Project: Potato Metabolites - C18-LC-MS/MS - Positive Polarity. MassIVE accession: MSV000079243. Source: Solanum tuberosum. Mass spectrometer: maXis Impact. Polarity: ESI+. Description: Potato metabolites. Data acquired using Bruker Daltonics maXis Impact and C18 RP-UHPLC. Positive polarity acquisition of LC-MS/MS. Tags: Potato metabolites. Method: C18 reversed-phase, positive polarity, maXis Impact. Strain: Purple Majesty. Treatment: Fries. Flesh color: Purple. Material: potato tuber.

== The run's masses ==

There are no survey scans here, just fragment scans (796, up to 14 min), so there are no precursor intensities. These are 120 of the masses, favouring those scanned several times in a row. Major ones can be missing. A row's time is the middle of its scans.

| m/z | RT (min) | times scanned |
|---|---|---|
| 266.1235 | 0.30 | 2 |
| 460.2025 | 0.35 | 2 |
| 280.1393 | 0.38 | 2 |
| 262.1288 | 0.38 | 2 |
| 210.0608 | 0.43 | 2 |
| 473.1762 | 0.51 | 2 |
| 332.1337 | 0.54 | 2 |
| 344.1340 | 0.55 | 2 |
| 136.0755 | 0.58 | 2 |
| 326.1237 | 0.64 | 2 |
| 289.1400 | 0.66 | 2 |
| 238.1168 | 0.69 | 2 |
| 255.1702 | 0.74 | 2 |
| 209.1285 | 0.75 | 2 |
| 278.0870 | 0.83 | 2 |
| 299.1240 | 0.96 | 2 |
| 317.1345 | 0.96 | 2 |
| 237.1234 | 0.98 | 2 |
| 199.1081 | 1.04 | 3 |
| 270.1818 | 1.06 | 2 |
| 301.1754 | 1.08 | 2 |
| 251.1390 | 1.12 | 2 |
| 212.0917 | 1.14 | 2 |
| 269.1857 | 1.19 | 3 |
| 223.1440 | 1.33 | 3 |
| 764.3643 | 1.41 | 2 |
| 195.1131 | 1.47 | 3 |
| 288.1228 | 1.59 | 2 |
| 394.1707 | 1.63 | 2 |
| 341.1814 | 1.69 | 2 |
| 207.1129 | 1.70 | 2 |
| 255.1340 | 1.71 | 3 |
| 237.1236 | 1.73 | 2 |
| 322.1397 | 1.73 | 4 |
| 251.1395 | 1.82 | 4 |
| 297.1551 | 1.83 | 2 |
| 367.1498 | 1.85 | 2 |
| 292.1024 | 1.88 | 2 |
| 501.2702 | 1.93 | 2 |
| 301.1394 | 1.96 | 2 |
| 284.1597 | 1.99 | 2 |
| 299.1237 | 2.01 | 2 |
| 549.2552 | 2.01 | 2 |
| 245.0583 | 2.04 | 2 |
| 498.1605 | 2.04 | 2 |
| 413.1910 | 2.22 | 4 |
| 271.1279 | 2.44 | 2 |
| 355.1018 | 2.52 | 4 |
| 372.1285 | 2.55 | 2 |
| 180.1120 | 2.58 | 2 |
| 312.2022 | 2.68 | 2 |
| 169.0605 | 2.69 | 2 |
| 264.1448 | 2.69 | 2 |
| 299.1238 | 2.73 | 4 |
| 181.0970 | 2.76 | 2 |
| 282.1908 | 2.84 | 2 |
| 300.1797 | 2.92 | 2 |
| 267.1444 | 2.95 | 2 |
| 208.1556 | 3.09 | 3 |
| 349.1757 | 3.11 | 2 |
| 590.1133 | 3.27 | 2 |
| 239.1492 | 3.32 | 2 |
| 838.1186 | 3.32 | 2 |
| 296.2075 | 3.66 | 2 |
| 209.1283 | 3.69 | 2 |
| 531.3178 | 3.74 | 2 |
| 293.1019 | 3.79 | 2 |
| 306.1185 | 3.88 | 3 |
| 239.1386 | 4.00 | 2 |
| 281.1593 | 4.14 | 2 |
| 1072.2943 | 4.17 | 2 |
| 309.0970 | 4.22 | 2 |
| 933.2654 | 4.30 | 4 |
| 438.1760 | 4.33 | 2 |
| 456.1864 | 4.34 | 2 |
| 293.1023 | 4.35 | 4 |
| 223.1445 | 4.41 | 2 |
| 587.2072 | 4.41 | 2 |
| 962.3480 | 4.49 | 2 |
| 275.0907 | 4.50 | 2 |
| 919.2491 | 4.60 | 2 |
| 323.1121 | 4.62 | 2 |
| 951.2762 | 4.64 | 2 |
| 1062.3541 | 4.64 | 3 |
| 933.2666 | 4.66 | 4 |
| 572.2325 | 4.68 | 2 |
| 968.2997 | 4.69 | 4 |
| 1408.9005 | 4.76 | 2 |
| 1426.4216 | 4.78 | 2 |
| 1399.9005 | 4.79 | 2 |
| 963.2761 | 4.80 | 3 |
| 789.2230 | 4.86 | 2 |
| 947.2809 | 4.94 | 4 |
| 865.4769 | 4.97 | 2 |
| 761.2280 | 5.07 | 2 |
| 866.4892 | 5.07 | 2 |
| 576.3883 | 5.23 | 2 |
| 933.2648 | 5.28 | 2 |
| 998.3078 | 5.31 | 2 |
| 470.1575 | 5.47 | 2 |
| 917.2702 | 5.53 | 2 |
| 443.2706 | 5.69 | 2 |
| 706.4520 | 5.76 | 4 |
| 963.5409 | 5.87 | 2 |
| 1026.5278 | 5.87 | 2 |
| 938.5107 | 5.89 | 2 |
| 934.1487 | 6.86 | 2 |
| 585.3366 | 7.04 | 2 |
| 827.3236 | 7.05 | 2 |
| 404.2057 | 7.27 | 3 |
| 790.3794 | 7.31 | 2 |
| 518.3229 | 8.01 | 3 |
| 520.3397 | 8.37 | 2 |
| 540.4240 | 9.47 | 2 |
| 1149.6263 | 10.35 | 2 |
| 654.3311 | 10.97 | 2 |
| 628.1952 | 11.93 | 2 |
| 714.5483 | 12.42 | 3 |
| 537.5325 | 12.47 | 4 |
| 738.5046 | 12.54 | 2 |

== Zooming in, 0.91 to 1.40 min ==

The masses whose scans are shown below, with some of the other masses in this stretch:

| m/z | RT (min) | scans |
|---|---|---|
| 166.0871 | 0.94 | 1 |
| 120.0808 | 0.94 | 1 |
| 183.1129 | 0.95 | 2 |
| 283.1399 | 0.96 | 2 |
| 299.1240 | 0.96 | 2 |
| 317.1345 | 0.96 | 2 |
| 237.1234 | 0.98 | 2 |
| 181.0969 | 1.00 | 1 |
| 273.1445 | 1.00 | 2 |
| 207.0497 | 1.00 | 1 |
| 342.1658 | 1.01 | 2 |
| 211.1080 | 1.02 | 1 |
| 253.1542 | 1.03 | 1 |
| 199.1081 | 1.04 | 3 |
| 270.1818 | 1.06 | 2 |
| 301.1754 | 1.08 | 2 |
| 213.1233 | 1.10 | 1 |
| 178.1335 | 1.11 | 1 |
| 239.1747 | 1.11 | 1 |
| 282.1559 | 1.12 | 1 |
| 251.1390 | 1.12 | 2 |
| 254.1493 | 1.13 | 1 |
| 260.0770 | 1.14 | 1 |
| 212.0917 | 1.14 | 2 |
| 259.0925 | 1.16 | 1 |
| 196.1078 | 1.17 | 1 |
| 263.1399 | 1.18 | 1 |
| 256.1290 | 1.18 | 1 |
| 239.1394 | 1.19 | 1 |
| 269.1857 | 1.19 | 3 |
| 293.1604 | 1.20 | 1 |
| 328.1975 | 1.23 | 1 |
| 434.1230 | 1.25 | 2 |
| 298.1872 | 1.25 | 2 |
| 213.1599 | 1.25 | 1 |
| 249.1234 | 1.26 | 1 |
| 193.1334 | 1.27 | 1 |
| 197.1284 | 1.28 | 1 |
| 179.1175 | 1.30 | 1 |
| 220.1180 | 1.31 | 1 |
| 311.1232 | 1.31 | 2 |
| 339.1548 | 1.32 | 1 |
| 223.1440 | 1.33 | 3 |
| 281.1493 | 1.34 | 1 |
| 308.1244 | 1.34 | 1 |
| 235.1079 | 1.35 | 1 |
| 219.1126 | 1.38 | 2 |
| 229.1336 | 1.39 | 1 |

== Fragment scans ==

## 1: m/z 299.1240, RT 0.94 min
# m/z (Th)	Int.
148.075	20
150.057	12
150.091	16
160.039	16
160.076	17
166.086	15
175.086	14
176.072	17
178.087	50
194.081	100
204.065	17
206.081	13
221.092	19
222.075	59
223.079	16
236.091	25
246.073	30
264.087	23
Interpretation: Best ion formula, uncertain: C13H19N2O6+. (p = 0.81).
Peak assignments:
  148.075 C9H10NO+ (loss of C4H9NO5)
  150.091 C9H12NO+ (loss of C4H7NO5)
  160.039 C9H6NO2+
  166.086 C9H12NO2+ (loss of C4H7NO4)
  175.086 C10H11N2O+ (loss of C3H8O5)
  178.087 C10H12NO2+ (loss of C3H7NO4)
  194.081 C10H12NO3+ (loss of C3H7NO3)
  204.065 C11H10NO3+
  206.081 C11H12NO3+ (loss of C2H7NO3)
  221.092 C11H13N2O3+ (loss of C2H6O3)
  222.075 C11H12NO4+ (loss of C2H7NO2)
  236.091 C12H14NO4+ (loss of CH5NO2)
  264.087 C13H14NO5+ (loss of H2O + NH3)

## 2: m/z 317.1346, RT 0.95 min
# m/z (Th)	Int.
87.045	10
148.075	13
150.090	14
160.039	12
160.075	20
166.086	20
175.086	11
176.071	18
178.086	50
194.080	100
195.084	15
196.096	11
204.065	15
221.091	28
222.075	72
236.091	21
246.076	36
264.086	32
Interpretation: Best ion formula, uncertain: C13H21N2O7+. (p = 0.61).
Peak assignments:
  87.045 C4H7O2+
  148.075 C9H10NO+ (loss of C4H11NO6)
  150.090 C9H12NO+ (loss of C4H9NO6)
  160.039 C9H6NO2+
  160.075 C10H10NO+
  166.086 C9H12NO2+ (loss of C4H9NO5)
  175.086 C10H11N2O+
  178.086 C10H12NO2+ (loss of C3H9NO5)
  194.080 C10H12NO3+ (loss of C3H9NO4)
  196.096 C10H14NO3+ (loss of C3H7NO4)
  204.065 C11H10NO3+
  221.091 C11H13N2O3+
  222.075 C11H12NO4+
  236.091 C12H14NO4+
  246.076 C13H12NO4+
  264.086 C13H14NO5+ (loss of 2 H2O + NH3)

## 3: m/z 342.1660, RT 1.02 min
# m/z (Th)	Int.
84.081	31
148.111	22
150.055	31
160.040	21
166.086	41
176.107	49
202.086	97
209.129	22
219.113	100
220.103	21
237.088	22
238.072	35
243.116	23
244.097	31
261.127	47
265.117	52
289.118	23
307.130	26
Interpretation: Best ion formula, uncertain: C15H24N3O6+. (p = 0.61).
Peak assignments:
  84.081 C5H10N+
  150.055 C8H8NO2+ (loss of C7H16N2O4)
  160.040 C9H6NO2+
  166.086 C9H12NO2+ (loss of C6H12N2O4)
  176.107 C11H14NO+ (loss of C4H10N2O5)
  202.086 C12H12NO2+
  219.113 C12H15N2O2+ (loss of C3H9NO4)
  238.072 C14H10N2O2+•
  244.097 C14H14NO3+
  265.117 C13H17N2O4+ (loss of C2H7NO2)
  289.118 C15H17N2O4+ (loss of 2 H2O + NH3)

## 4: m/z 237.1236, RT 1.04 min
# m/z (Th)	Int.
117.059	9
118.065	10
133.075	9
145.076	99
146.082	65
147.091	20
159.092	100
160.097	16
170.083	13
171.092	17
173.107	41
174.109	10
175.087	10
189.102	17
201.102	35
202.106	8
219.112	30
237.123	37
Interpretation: C12H17N2O3+; most likely C12H16N2O3 as [M+H]+. No structure assigned. (p = 0.81).
Peak assignments:
  118.065 C8H8N+ (loss of C4H9NO3)
  133.075 C8H9N2+ (loss of C4H8O3)
  145.076 C9H9N2+ (loss of C3H8O3)
  147.091 C9H11N2+ (loss of C3H6O3)
  159.092 C10H11N2+ (loss of C2H6O3)
  170.083 C11H10N2+•
  171.092 C11H11N2+
  173.107 C11H13N2+ (loss of CH2O2 + H2O)
  175.087 C10H11N2O+ (loss of C2H6O2)
  189.102 C11H13N2O+ (loss of CH4O2)
  201.102 C12H13N2O+ (loss of 2 H2O)
  219.112 C12H15N2O2+ (loss of H2O)
  237.123 C12H17N2O3+ precursor

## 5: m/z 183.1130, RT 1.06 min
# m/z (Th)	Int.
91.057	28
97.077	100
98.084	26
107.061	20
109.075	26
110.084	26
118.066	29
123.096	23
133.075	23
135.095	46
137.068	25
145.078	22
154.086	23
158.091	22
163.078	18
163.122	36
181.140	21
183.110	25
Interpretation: C9H15N2O2+; most likely C9H14N2O2 as [M+H]+. No structure assigned. Much of the strong signal is not assigned to this ion.

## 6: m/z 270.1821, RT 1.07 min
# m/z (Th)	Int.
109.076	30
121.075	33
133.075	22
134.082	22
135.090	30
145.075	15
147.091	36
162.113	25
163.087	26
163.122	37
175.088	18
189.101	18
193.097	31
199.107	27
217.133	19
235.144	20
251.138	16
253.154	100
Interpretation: Neutral losses: NH3 to 253.154, H2O + NH3 to 235.144. Low-mass fragments fit 109.076 C6H9N2+.

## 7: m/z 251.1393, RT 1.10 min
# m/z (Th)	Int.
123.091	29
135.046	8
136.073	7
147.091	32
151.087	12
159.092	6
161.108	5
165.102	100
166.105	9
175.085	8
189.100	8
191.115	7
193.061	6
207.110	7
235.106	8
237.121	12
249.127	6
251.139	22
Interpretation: Best ion formula, uncertain: C13H19N2O3+. (p = 0.61).
Peak assignments:
  123.091 C7H11N2+ (loss of C6H8O3)
  147.091 C9H11N2+ (loss of C4H8O3)
  151.087 C8H11N2O+ (loss of C5H8O2)
  159.092 C10H11N2+ (loss of C3H8O3)
  161.108 C10H13N2+ (loss of C3H6O3)
  165.102 C9H13N2O+ (loss of C4H6O2)
  175.085 C10H11N2O+ (loss of C3H8O2)
  193.061 C9H9N2O3+ (loss of C4H10)
  251.139 C13H19N2O3+ precursor

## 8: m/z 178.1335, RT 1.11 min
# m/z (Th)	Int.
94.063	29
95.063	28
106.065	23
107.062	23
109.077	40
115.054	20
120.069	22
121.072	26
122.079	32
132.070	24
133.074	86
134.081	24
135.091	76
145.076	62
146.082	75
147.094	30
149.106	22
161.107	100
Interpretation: C10H16N3+; most likely C10H15N3 as [M+H]+. No structure assigned. Much of the strong signal is not assigned to this ion.

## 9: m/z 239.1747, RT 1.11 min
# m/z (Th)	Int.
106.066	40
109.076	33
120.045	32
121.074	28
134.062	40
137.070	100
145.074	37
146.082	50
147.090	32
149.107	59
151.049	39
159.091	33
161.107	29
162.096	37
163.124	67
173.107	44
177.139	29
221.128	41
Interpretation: Low-mass fragments fit 149.107 C9H13N2+, 109.076 C6H9N2+.

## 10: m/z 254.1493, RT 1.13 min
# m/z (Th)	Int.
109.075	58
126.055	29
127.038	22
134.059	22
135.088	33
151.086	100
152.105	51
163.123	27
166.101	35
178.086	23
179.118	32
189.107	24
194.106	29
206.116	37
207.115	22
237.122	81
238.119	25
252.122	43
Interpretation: Best ion formula, uncertain: C12H20N3O3+.

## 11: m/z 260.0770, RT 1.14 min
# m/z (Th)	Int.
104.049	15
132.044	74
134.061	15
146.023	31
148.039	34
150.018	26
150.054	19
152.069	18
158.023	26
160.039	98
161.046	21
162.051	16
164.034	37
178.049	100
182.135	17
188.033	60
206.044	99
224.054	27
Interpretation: Best ion formula, uncertain: C10H14NO7+. A better scan would help confirm this. (p = 0.64).
Peak assignments:
  104.049 C7H6N+ (loss of C3H8O7)
  132.044 C8H6NO+
  148.039 C8H6NO2+
  150.018 C7H4NO3+
  150.054 C8H8NO2+ (loss of C2H6O5)
  160.039 C9H6NO2+
  161.046 C9H7NO2+•
  164.034 C8H6NO3+
  178.049 C9H8NO3+
  188.033 C10H6NO3+
  206.044 C10H8NO4+ (loss of 3 H2O)

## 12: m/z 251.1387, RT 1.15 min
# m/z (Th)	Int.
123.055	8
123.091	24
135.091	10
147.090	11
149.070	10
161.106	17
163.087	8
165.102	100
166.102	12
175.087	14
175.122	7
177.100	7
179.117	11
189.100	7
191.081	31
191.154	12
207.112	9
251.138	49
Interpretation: C13H19N2O3+; most likely C13H18N2O3 as [M+H]+. No structure assigned. (p = 0.82).
Peak assignments:
  123.055 C6H7N2O+ (loss of C7H12O2)
  123.091 C7H11N2+ (loss of C6H8O3)
  135.091 C8H11N2+ (loss of C5H8O3)
  149.070 C8H9N2O+ (loss of C5H10O2)
  163.087 C9H11N2O+ (loss of C4H8O2)
  165.102 C9H13N2O+ (loss of C4H6O2)
  175.087 C10H11N2O+ (loss of C3H8O2)
  175.122 C11H15N2+ (loss of C2H4O3)
  179.117 C10H15N2O+ (loss of C3H4O2)
  191.081 C10H11N2O2+ (loss of C3H8O)
  207.112 C11H15N2O2+ (loss of C2H4O)
  251.138 C13H19N2O3+ precursor

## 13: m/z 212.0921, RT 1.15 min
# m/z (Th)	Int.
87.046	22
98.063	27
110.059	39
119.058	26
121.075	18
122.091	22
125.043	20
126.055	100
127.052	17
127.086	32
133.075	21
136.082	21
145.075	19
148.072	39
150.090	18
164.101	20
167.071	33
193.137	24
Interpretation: Best ion formula, uncertain: C10H14NO4+. Much of the strong signal is not assigned to this ion.

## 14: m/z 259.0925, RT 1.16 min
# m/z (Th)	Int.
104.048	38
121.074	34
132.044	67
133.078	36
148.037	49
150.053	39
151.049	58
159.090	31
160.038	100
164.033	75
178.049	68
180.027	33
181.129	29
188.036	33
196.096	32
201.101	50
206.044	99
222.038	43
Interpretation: Best ion formula, uncertain: C10H15N2O6+.

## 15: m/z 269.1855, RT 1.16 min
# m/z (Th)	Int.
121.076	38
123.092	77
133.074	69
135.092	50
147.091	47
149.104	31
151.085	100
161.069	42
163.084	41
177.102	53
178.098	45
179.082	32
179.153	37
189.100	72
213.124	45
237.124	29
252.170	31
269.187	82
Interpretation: Neutral losses: C4H8 to 213.124. Low-mass fragments fit 135.092 C8H11N2+, 123.092 C7H11N2+, 121.076 C7H9N2+.

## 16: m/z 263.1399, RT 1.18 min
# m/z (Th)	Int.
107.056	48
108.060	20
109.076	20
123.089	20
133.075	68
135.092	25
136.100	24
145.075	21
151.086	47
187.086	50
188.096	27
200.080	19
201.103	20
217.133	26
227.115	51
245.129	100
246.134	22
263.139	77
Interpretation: Best ion formula, uncertain: C14H19N2O3+. A better scan would help confirm this.

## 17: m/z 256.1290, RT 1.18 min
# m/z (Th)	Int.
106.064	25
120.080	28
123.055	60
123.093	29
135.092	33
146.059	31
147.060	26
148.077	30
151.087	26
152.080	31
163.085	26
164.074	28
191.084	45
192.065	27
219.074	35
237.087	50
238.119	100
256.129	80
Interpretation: Ion formula C11H18N3O4+; adduct and structure open. A better scan would help confirm this.

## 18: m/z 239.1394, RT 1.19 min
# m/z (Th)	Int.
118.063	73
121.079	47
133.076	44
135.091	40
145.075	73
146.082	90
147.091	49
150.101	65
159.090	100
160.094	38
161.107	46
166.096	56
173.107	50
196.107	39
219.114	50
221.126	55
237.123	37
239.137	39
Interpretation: C12H19N2O3+; most likely C12H18N2O3 as [M+H]+. No structure assigned.

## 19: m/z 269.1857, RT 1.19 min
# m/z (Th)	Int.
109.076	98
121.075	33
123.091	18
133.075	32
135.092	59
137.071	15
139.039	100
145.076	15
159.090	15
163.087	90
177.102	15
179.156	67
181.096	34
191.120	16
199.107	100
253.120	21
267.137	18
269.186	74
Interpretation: Best ion formula, uncertain: C14H25N2O3+. (p = 0.51).
Peak assignments:
  109.076 C6H9N2+ (loss of C8H16O3)
  121.075 C7H9N2+ (loss of C7H16O3)
  123.091 C7H11N2+ (loss of C7H14O3)
  135.092 C8H11N2+ (loss of C6H14O3)
  137.071 C7H9N2O+ (loss of C7H16O2)
  139.039 C7H7O3+ (loss of C7H18N2)
  145.076 C9H9N2+
  181.096 C9H13N2O2+ (loss of C5H12O)
  199.107 C9H15N2O3+ (loss of C5H10)
  269.186 C14H25N2O3+ precursor

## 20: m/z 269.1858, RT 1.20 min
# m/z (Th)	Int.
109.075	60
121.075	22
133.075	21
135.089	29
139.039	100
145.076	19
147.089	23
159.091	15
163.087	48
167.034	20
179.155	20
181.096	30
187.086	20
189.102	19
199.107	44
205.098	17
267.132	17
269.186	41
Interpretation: Best ion formula, uncertain: C14H25N2O3+. (p = 0.51).
Peak assignments:
  109.075 C6H9N2+ (loss of C8H16O3)
  133.075 C8H9N2+
  139.039 C7H7O3+ (loss of C7H18N2)
  145.076 C9H9N2+
  181.096 C9H13N2O2+ (loss of C5H12O)
  189.102 C11H13N2O+
  199.107 C9H15N2O3+ (loss of C5H10)
  269.186 C14H25N2O3+ precursor

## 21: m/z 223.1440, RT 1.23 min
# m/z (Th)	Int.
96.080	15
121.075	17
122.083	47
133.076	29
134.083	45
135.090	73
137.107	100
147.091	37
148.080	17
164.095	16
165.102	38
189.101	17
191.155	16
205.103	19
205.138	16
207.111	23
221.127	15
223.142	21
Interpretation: Ion formula C12H19N2O2+; adduct and structure open.

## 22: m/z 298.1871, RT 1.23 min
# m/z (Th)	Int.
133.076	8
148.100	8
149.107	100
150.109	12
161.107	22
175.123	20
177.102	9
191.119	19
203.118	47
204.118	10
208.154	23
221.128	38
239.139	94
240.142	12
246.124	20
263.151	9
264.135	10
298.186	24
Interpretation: Best ion formula, uncertain: C13H24N5O3+. (p = 0.51).
Peak assignments:
  133.076 C8H9N2+ (loss of C5H15N3O3)
  149.107 C9H13N2+ (loss of C4H11N3O3)
  161.107 C10H13N2+ (loss of C3H11N3O3)
  175.123 C11H15N2+ (loss of C2H9N3O3)
  177.102 C10H13N2O+ (loss of C3H11N3O2)
  203.118 C12H15N2O+
  208.154 C10H18N5+ (loss of C3H6O3)
  221.128 C12H17N2O2+ (loss of CH7N3O)
  239.139 C12H19N2O3+ (loss of CH5N3)
  298.186 C13H24N5O3+ precursor

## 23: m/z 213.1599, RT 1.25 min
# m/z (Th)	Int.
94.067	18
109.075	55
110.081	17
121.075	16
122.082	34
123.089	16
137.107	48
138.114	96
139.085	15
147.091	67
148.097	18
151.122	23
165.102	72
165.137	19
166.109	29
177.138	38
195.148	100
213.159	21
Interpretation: C11H21N2O2+; most likely C11H20N2O2 as [M+H]+. No structure assigned. (p = 0.99).
Peak assignments:
  109.075 C6H9N2+ (loss of C5H12O2)
  137.107 C8H13N2+ (loss of C3H8O2)
  147.091 C9H11N2+
  151.122 C9H15N2+ (loss of C2H6O2)
  165.102 C9H13N2O+
  166.109 C9H14N2O+•
  177.138 C11H17N2+ (loss of 2 H2O)
  195.148 C11H19N2O+ (loss of H2O)
  213.159 C11H21N2O2+ precursor

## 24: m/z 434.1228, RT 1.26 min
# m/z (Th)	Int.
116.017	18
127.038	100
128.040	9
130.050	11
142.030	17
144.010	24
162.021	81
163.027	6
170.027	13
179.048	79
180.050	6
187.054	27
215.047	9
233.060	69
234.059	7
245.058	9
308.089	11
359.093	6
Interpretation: C16H24N3O9S+; most likely C16H23N3O9S as [M+H]+. No structure assigned. (p = 0.97).
Peak assignments:
  116.017 C4H6NOS+
  127.038 C6H7O3+
  130.050 C5H8NO3+
  144.010 C5H6NO2S+
  162.021 C5H8NO3S+
  170.027 C7H8NO2S+
  234.059 C12H12NO2S+
  245.058 C9H13N2O4S+ (loss of C7H11NO5)
  308.089 C10H18N3O6S+ (loss of C6H6O3)

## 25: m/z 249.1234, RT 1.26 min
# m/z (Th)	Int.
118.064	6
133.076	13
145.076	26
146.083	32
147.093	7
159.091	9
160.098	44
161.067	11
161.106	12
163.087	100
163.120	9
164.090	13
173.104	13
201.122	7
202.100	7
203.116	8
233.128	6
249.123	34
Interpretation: Best ion formula, uncertain: C13H17N2O3+. (p = 0.85).
Peak assignments:
  118.064 C8H8N+ (loss of C5H9NO3)
  133.076 C8H9N2+ (loss of C5H8O3)
  145.076 C9H9N2+ (loss of C4H8O3)
  146.083 C9H10N2+•
  159.091 C10H11N2+ (loss of C3H6O3)
  163.087 C9H11N2O+ (loss of C4H6O2)
  203.116 C12H15N2O+ (loss of CH2O2)
  249.123 C13H17N2O3+ precursor

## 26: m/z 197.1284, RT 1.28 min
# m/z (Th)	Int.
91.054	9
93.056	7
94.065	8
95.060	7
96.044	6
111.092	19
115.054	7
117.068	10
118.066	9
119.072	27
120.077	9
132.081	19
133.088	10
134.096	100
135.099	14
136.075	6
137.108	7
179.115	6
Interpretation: C10H17N2O2+; most likely C10H16N2O2 as [M+H]+. No structure assigned. (p = 0.84).
Peak assignments:
  91.054 C7H7+ (loss of C3H10N2O2)
  94.065 C6H8N+ (loss of C4H9NO2)
  95.060 C5H7N2+ (loss of C5H10O2)
  96.044 C5H6NO+ (loss of C5H11NO)
  111.092 C6H11N2+ (loss of C4H6O2)
  115.054 C9H7+
  118.066 C8H8N+
  119.072 C8H9N+•
  132.081 C9H10N+
  134.096 C9H12N+ (loss of CH5NO2)
  136.075 C8H10NO+ (loss of C2H7NO)
  137.108 C8H13N2+ (loss of C2H4O2)

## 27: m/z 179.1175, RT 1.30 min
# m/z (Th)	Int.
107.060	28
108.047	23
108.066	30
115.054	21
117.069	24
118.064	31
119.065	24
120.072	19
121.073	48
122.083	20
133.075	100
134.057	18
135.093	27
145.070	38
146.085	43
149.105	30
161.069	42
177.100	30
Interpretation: Best ion formula, uncertain: C10H15N2O+. Much of the strong signal is not assigned to this ion.

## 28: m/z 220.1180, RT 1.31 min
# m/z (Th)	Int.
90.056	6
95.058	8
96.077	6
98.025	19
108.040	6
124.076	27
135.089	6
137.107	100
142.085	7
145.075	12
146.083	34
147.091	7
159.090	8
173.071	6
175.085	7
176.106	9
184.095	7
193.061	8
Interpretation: Best ion formula, uncertain: C9H18NO5+. Much of the strong signal is not assigned to this ion.

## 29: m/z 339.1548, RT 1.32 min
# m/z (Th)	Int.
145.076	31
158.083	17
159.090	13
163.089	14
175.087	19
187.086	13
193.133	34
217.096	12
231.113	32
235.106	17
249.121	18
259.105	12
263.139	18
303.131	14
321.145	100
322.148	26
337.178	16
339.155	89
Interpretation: Best ion formula, uncertain: C16H23N2O6+. (p = 0.85).
Peak assignments:
  145.076 C9H9N2+ (loss of C7H14O6)
  158.083 C10H10N2+•
  175.087 C10H11N2O+ (loss of C6H12O5)
  187.086 C11H11N2O+ (loss of C5H12O5)
  193.133 C11H17N2O+ (loss of C5H6O5)
  217.096 C12H13N2O2+ (loss of C4H10O4)
  231.113 C13H15N2O2+ (loss of C3H8O4)
  235.106 C12H15N2O3+ (loss of C4H8O3)
  259.105 C11H17NO6+•
  263.139 C14H19N2O3+ (loss of C2H4O3)
  321.145 C16H21N2O5+ (loss of H2O)
  339.155 C16H23N2O6+ precursor
Possible structures for C16H22N2O6 [M+H]+ (probability):
  CN(CC(O)C(O)C(O)C(O)CO)c1ccc2cccc(O)c2n1, p=14%
  other, p=86%

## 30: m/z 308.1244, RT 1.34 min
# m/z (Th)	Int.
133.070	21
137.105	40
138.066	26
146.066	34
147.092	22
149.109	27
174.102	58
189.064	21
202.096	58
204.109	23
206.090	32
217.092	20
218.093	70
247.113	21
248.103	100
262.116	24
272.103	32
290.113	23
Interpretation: Ion formula C14H18N3O5+; adduct and structure open. A better scan would help confirm this.

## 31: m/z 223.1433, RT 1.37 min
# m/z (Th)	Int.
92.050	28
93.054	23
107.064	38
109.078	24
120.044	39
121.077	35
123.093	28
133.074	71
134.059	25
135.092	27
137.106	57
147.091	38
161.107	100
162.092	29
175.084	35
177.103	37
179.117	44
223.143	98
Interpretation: Best ion formula, uncertain: C12H19N2O2+.

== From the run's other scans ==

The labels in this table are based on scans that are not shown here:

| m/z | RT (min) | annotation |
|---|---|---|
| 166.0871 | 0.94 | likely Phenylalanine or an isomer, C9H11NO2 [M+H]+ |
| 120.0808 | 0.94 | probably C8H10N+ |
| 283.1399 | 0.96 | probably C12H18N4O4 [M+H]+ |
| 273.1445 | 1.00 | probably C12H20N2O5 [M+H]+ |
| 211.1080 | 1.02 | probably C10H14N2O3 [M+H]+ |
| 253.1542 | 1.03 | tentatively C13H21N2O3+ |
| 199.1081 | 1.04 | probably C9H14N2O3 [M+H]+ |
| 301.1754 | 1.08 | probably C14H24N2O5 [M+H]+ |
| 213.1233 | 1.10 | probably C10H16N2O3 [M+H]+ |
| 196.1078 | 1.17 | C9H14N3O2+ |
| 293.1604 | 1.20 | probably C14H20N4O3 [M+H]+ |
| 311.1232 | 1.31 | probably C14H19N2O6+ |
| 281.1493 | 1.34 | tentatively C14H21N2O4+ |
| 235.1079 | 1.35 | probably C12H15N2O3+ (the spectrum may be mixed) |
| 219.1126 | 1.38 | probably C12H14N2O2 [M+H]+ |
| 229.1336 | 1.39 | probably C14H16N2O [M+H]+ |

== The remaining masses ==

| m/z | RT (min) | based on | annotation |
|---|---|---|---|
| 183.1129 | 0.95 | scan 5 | probably C9H14N2O2 [M+H]+ (the spectrum may be mixed) |
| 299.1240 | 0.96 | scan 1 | tentatively C13H19N2O6+ |
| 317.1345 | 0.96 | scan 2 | tentatively C13H21N2O7+ |
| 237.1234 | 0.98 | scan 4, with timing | probably [M+H-2H2O]+ of the molecule that gives 273.1445 (C12H20N2O5) |
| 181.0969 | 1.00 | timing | probably [M+H-H2O]+ of the molecule that gives 199.1081 (C9H14N2O3) |
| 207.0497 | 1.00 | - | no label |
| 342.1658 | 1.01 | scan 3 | tentatively C15H24N3O6+ |
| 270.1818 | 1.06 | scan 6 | no label |
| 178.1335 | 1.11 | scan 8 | probably C10H15N3 [M+H]+ (the spectrum may be mixed) |
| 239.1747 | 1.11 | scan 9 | no label |
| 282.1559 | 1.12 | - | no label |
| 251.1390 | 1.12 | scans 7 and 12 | probably C13H18N2O3 [M+H]+ |
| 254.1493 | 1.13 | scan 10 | tentatively C12H20N3O3+ |
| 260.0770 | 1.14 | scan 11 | tentatively C10H14NO7+ |
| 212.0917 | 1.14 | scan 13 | tentatively C10H14NO4+ (the spectrum may be mixed) |
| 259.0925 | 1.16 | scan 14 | tentatively C10H15N2O6+ |
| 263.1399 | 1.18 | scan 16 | tentatively C14H19N2O3+ |
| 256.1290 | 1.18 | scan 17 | probably C11H18N3O4+ |
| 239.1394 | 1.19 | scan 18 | probably C12H18N2O3 [M+H]+ |
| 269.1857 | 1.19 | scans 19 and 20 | tentatively C14H25N2O3+ |
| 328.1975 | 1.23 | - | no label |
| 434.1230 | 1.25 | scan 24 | probably C16H23N3O9S [M+H]+ |
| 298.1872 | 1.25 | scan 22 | tentatively C13H24N5O3+ |
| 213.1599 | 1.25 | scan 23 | probably C11H20N2O2 [M+H]+ |
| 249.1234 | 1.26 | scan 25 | tentatively C13H17N2O3+ |
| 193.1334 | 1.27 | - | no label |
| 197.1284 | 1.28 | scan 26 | probably C10H16N2O2 [M+H]+ |
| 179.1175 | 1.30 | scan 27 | tentatively C10H15N2O+ (the spectrum may be mixed) |
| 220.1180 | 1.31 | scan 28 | tentatively C9H18NO5+ (the spectrum may be mixed) |
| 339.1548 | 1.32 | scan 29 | tentatively C16H23N2O6+ |
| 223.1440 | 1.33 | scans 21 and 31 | probably C12H19N2O2+ |
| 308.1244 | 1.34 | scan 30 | probably C14H18N3O5+ |

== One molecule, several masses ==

- At 1.00 min, 2 masses probably come from one molecule, C12H20N2O5: 273.1445 [M+H]+ and 237.1234 [M+H-2H2O]+.
- At 1.04 min, 2 masses probably come from one molecule, C9H14N2O3: 199.1081 [M+H]+ and 181.0969 [M+H-H2O]+.